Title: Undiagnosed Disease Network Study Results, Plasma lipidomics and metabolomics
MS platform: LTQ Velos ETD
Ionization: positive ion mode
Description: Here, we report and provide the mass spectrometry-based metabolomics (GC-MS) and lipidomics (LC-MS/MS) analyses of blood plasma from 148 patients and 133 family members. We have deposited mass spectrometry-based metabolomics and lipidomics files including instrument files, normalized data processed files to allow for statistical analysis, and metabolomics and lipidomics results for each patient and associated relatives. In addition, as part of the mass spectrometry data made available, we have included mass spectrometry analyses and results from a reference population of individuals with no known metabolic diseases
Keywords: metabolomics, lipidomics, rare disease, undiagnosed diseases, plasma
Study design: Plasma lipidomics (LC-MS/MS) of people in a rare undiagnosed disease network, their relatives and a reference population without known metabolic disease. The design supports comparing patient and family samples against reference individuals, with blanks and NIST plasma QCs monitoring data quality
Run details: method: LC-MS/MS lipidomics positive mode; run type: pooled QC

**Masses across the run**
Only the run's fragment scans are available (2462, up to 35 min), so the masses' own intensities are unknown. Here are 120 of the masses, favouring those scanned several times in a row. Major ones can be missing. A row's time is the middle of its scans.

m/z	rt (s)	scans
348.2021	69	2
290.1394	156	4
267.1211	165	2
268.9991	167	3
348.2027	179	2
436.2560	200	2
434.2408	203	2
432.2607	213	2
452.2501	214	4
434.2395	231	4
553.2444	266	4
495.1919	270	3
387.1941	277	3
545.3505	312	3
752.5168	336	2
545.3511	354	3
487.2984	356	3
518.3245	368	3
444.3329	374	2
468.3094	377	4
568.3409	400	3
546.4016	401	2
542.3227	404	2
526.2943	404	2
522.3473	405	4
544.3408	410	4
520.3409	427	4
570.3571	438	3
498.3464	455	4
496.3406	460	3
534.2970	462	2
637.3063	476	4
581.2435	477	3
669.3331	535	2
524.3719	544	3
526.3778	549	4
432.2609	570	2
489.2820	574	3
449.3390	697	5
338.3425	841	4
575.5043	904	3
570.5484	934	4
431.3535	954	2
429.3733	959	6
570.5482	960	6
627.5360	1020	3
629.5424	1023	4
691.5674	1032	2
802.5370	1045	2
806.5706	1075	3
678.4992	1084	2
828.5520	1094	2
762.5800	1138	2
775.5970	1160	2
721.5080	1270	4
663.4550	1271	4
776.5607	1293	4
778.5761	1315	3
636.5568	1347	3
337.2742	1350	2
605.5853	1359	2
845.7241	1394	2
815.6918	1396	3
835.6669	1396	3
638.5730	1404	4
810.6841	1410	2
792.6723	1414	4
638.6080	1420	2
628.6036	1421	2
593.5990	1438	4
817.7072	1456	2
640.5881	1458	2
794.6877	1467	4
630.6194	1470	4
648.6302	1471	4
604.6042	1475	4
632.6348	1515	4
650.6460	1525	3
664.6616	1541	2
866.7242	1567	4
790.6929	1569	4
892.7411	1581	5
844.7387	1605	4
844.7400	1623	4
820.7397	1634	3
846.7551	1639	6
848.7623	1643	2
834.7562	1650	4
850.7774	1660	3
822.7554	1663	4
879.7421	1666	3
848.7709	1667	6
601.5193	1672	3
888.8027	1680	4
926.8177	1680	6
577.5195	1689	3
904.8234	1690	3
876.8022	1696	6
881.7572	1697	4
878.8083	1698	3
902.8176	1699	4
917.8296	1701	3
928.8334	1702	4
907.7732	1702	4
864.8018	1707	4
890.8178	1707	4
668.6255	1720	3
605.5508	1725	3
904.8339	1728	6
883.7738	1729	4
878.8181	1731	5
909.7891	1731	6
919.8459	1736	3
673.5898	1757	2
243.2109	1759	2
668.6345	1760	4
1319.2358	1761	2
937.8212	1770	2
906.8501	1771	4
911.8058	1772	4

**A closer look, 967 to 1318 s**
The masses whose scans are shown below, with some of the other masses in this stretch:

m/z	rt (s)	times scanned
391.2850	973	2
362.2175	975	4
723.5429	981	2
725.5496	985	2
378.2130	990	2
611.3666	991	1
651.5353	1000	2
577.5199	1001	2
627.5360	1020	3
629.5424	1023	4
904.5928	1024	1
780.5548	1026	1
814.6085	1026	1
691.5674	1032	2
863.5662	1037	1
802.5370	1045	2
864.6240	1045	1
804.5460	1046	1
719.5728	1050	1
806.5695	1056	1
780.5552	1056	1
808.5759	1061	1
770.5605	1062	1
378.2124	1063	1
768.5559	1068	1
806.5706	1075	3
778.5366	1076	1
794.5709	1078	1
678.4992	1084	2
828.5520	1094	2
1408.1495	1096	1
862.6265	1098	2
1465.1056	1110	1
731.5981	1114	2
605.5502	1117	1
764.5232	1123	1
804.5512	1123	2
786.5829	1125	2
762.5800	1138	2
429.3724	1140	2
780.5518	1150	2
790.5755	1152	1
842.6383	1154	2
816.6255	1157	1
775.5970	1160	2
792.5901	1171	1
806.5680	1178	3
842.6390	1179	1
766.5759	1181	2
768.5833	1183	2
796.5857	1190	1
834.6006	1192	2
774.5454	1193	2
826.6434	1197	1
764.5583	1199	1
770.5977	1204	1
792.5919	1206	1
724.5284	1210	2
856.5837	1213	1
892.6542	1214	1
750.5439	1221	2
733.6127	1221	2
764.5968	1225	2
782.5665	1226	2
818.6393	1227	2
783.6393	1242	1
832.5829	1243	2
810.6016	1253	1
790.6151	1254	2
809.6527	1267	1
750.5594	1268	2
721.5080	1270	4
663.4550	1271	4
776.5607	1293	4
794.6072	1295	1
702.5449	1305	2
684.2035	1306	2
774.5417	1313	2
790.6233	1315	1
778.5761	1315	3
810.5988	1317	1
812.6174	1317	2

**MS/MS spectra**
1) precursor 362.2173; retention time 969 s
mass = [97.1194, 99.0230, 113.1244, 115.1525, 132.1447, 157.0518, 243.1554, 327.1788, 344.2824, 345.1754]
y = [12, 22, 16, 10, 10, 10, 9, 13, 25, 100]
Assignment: The ion is C17H32NO7+. A better scan would help confirm this.

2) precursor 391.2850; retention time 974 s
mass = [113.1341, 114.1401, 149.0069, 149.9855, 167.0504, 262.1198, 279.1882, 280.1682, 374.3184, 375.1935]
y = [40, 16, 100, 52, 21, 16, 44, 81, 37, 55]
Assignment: Best ion formula, uncertain: C24H39O4+. Some main peaks are unassigned, so the spectrum may be mixed.

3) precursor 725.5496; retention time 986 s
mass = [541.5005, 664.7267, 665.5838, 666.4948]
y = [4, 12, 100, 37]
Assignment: Best ion formula, uncertain: C39H77N2NaO6P+. What was isolated is the M+2 isotope of that ion.

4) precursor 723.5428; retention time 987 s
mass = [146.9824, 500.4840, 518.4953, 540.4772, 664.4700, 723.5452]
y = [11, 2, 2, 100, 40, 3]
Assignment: Tentatively the lipid SM 34:2;O2 (C39H77N2O6P, [M+Na]+).
Annotated peaks: 723.5452 precursor; 664.4700 C36H68NNaO6P+ (loss of C3H9N); 146.9824 C2H5NaO4P+

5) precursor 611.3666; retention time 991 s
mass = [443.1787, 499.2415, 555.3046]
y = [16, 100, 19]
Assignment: Best ion formula, uncertain: C40H52O3P+. Likely class: Benzene and substituted derivatives.
Annotated peaks: 555.3046 C36H44O3P+ (loss of C4H8); 499.2415 C32H36O3P+; 443.1787 C28H28O3P+
Possible structures for C40H51O3P [M+H]+ (probability): CC(C)(C)c1ccc(OP(Oc2ccc(-c3ccccc3)cc2)Oc2ccc(C(C)(C)C)cc2C(C)(C)C)c(C(C)(C)C)c1 (in silico) (0.10); none of these (0.90)

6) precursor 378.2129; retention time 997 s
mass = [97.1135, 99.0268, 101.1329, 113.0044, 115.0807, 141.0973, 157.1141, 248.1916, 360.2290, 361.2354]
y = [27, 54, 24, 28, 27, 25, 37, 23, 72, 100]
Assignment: By mass alone: 101.1329 C7H17+. Formula: undetermined. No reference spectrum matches.

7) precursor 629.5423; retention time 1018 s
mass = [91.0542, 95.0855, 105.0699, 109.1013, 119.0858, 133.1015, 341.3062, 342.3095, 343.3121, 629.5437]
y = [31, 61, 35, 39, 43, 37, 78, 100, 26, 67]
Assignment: Best ion formula, uncertain: C41H71O4+. Likely class: Glycerolipids. What was isolated is the M+2 isotope of that ion.

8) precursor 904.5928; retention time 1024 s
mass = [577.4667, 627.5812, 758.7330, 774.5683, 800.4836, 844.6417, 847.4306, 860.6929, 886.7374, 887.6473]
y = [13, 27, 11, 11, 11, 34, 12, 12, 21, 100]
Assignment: Best ion formula, uncertain: C47H87NO13P+. Some main peaks are unassigned, so the spectrum may be mixed.

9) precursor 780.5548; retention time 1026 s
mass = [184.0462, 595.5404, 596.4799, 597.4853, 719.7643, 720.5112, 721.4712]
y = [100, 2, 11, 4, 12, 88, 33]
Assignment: Best ion formula, uncertain: C44H79NO8P+.

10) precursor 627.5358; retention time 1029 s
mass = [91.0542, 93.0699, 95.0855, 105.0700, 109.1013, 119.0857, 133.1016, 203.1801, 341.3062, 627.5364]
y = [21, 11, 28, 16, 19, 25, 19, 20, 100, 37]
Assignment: Best ion formula, uncertain: C41H71O4+.
Annotated peaks: 627.5364 precursor; 341.3062 C21H41O3+; 203.1801 C15H23+; 133.1016 C10H13+; 119.0857 C9H11+; 109.1013 C8H13+; 105.0700 C8H9+; 95.0855 C7H11+; 93.0699 C7H9+; 91.0542 C7H7+

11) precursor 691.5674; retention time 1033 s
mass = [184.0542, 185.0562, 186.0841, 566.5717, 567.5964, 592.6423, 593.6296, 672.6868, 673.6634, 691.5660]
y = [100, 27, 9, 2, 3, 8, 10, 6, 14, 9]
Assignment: Likely inorganic or metal-containing ion. A better scan would help confirm this.

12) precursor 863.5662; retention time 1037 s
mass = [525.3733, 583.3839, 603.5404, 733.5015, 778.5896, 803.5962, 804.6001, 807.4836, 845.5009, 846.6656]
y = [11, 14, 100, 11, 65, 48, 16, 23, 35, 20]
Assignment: Best ion formula, uncertain: C45H84O13P+.

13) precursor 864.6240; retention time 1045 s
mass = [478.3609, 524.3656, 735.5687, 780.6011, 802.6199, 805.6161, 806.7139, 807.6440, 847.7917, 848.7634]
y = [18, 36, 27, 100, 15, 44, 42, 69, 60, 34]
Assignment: Best ion formula, uncertain: C46H90NO11S+. A better scan would help confirm this.

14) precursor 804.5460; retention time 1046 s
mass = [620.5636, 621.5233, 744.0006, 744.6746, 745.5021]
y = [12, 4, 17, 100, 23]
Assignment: Best ion formula, uncertain: C44H78NNaO8P+. What was isolated is the M+2 isotope of that ion.

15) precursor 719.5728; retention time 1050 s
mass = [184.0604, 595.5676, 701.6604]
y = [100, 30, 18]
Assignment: Probably SM 34:1;O3, C39H79N2O7P, as [M+H]+. A better scan would help confirm this.
Annotated peaks: 595.5676 C38H75O4+; 184.0604 C8H10NO4+

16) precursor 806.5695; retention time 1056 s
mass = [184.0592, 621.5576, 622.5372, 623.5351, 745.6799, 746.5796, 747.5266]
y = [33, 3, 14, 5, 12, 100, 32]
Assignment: Best ion formula, uncertain: C46H81NO8P+. A better scan would help confirm this.

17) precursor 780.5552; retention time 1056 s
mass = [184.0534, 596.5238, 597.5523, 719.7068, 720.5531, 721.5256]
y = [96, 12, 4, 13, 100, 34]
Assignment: Best ion formula, uncertain: C44H79NO8P+. A better scan would help confirm this.

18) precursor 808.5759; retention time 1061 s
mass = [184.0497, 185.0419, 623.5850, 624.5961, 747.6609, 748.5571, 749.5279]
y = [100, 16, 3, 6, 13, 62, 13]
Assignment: Best ion formula, uncertain: C46H81NO8P+. What was isolated is the M+2 isotope of that ion.

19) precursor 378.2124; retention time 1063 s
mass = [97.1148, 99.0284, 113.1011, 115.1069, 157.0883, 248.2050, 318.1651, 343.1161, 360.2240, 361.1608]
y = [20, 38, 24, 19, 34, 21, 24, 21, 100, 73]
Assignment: Best ion formula, uncertain: C17H32NO8+. A better scan would help confirm this.

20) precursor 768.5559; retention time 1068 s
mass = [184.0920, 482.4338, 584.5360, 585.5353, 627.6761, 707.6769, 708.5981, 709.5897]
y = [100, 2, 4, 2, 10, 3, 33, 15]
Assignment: Best ion formula, uncertain: C43H79NO8P+. A better scan would help confirm this. Some main peaks are unassigned, so the spectrum may be mixed.

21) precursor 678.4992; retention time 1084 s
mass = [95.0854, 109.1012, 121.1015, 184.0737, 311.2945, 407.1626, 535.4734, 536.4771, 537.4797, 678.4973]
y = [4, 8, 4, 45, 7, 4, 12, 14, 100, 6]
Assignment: Best ion formula, uncertain: C36H71NO8P+. What was isolated is the M+2 isotope of that ion.

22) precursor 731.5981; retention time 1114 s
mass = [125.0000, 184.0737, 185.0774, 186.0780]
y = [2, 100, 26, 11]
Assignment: Tentatively the lipid SM 36:2;O2 (C41H81N2O6P, [M+H]+). What was isolated is the M+2 isotope of that ion.

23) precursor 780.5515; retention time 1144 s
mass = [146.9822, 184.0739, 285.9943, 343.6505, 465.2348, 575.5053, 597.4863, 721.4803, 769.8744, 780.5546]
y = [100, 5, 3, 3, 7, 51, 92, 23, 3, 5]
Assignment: Ion C42H80NNaO8P+, likely [M+Na]+ of C42H80NO8P; structure open. Likely class: Glycerophospholipids.
Annotated peaks: 780.5546 precursor; 721.4803 C39H71NaO8P+ (loss of C3H9N); 575.5053 C37H67O4+; 146.9822 C2H5NaO4P+

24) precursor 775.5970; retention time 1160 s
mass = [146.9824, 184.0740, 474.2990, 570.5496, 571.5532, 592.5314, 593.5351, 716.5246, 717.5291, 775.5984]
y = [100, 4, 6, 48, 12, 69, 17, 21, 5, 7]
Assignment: Best ion formula, uncertain: C42H84N2O8P+. Likely class: Glycerophospholipids. A better scan would help confirm this.
Annotated peaks: 775.5984 precursor; 716.5246 C39H75NO8P+ (loss of C3H9N); 592.5314 C37H70NO4+; 474.2990 C24H45NO6P+

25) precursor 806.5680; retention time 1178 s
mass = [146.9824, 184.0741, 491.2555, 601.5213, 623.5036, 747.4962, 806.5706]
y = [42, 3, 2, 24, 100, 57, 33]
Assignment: Probably PC 36:3, C44H82NO8P, as [M+Na]+.
Annotated peaks: 806.5706 precursor; 747.4962 C41H73NaO8P+ (loss of C3H9N); 601.5213 C39H69O4+; 146.9824 C2H5NaO4P+

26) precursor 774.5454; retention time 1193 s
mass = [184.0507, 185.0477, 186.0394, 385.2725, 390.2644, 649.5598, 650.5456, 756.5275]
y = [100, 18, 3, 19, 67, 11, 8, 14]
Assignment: Best ion formula, uncertain: C45H77NO7P+. A better scan would help confirm this.
Annotated peaks: 649.5598 C44H73O3+; 390.2644 C23H36NO4+; 385.2725 C18H42O6P+; 185.0477 C11H7NO2+•

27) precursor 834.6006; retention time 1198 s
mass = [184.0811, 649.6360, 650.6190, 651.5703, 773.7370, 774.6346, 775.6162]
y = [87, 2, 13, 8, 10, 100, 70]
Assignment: Best ion formula, uncertain: C48H85NO8P+. A better scan would help confirm this. Some main peaks are unassigned, so the spectrum may be mixed.

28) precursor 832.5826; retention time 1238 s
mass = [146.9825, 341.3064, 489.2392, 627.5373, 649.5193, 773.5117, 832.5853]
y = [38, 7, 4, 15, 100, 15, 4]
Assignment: Tentatively the lipid PC 38:4 (C46H84NO8P, [M+Na]+).
Annotated peaks: 832.5853 precursor; 773.5117 C43H75NaO8P+ (loss of C3H9N); 627.5373 C41H71O4+; 489.2392 C25H39NaO6P+; 341.3064 C21H41O3+; 146.9825 C2H5NaO4P+

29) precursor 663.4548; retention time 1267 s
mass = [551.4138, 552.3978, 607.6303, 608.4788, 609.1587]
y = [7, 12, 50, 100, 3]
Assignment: The ion is C42H64O4P+. A better scan would help confirm this.

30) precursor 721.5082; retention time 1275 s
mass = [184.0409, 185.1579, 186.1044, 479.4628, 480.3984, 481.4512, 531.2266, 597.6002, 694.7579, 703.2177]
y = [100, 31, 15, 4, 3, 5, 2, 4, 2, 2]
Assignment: Best ion formula, uncertain: C38H73O12+. A better scan would help confirm this.

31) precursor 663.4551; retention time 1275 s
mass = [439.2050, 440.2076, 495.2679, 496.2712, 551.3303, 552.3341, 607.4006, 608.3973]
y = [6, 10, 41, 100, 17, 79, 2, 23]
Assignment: Likely Tris(2,4-di-tert-butylphenyl)phosphate, CC(C)(C)c1ccc(OP(=O)(Oc2ccc(C(C)(C)C)cc2C(C)(C)C)Oc2ccc(C(C)(C)C)cc2C(C)(C)C)c(C(C)(C)C)c1 (C42H63O4P, [M+H]+).

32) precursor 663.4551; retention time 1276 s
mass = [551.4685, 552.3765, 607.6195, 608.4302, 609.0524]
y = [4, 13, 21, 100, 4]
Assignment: The ion is C42H64O4P+. A better scan would help confirm this.

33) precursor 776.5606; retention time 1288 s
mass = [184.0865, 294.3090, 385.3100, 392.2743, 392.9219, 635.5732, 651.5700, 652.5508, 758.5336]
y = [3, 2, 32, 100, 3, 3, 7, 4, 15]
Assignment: Best ion formula, uncertain: C45H79NO7P+. A better scan would help confirm this.

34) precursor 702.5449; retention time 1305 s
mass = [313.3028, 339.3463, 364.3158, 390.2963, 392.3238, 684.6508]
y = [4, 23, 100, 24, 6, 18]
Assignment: The ion is C39H77NO7P+. A better scan would help confirm this.

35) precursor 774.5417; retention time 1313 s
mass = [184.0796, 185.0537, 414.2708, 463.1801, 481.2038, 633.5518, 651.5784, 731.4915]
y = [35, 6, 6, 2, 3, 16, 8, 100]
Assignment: Best ion formula, uncertain: C43H78NNaO7P+. A better scan would help confirm this.

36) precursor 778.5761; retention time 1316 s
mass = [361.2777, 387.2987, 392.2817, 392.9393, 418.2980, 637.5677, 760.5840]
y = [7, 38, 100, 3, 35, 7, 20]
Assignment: Best ion formula, uncertain: C45H81NO7P+.
Annotated peaks: 637.5677 C40H78O3P+; 418.2980 C25H40NO4+; 392.2817 C23H38NO4+

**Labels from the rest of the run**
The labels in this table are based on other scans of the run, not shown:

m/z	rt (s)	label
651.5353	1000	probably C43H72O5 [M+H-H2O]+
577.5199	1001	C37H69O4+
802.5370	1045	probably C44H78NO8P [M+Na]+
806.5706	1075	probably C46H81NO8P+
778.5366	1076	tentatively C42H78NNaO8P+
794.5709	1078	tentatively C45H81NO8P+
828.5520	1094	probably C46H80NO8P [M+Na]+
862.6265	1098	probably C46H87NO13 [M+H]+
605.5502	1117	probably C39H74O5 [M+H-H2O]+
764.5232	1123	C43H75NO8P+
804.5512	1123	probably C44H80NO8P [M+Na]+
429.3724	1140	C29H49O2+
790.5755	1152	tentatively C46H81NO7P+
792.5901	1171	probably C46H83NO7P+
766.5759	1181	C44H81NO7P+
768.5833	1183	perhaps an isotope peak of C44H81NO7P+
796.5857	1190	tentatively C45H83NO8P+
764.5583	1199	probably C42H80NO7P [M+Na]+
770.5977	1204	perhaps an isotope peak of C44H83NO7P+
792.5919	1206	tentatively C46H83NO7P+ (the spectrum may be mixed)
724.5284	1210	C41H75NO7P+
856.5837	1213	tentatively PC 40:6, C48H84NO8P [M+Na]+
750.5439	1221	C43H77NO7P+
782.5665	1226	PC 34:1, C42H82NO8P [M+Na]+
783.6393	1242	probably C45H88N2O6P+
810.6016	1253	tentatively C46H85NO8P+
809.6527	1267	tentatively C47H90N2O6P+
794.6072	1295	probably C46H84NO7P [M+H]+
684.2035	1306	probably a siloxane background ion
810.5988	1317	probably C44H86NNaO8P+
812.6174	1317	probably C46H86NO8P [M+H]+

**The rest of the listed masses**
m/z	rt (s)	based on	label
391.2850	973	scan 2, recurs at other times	tentatively C24H39O4+ (the spectrum may be mixed) (perhaps background, or a peak's tail)
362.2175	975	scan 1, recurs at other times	probably C17H32NO7+ (perhaps background, or a peak's tail)
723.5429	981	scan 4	tentatively SM 34:2;O2, C39H77N2O6P [M+Na]+
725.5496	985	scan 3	perhaps an isotope peak of C39H77N2NaO6P+
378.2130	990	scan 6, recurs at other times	unknown (perhaps background, or a peak's tail)
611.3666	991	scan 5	tentatively C40H52O3P+
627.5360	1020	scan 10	tentatively C41H71O4+
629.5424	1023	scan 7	perhaps an isotope peak of C41H71O4+
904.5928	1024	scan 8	tentatively C47H87NO13P+ (the spectrum may be mixed)
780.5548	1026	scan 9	tentatively C44H79NO8P+
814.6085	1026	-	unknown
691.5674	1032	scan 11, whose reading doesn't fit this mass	unknown
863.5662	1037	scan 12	tentatively C45H84O13P+
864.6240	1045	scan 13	tentatively C46H90NO11S+
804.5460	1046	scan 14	perhaps an isotope peak of C44H78NNaO8P+
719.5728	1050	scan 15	likely SM 34:1;O3, C39H79N2O7P [M+H]+
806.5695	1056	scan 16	tentatively C46H81NO8P+
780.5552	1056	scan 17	tentatively C44H79NO8P+
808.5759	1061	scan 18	perhaps an isotope peak of C46H81NO8P+
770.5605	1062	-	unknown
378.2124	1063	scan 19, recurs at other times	tentatively C17H32NO8+ (perhaps background, or a peak's tail)
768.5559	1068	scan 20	tentatively C43H79NO8P+ (the spectrum may be mixed)
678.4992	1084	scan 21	perhaps an isotope peak of C36H71NO8P+
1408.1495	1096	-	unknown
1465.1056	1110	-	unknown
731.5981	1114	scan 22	perhaps an isotope peak of C41H82N2O6P+
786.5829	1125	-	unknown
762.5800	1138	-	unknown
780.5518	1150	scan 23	probably C42H80NO8P [M+Na]+
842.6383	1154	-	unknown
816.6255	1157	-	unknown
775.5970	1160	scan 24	tentatively C42H84N2O8P+
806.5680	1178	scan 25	likely PC 36:3, C44H82NO8P [M+Na]+
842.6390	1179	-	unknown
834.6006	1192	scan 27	tentatively C48H85NO8P+ (the spectrum may be mixed)
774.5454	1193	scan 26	tentatively C45H77NO7P+
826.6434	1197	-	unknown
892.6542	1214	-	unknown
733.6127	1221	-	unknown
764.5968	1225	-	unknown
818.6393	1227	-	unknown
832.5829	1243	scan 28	tentatively PC 38:4, C46H84NO8P [M+Na]+
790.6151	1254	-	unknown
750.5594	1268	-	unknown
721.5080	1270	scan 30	tentatively C38H73O12+
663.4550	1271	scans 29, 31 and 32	likely Tris(2,4-di-tert-butylphenyl)phosphate, C42H63O4P [M+H]+, usually a lab contaminant
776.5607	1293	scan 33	tentatively C45H79NO7P+
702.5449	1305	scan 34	probably C39H77NO7P+
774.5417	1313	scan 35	tentatively C43H78NNaO7P+
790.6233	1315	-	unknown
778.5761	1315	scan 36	tentatively C45H81NO7P+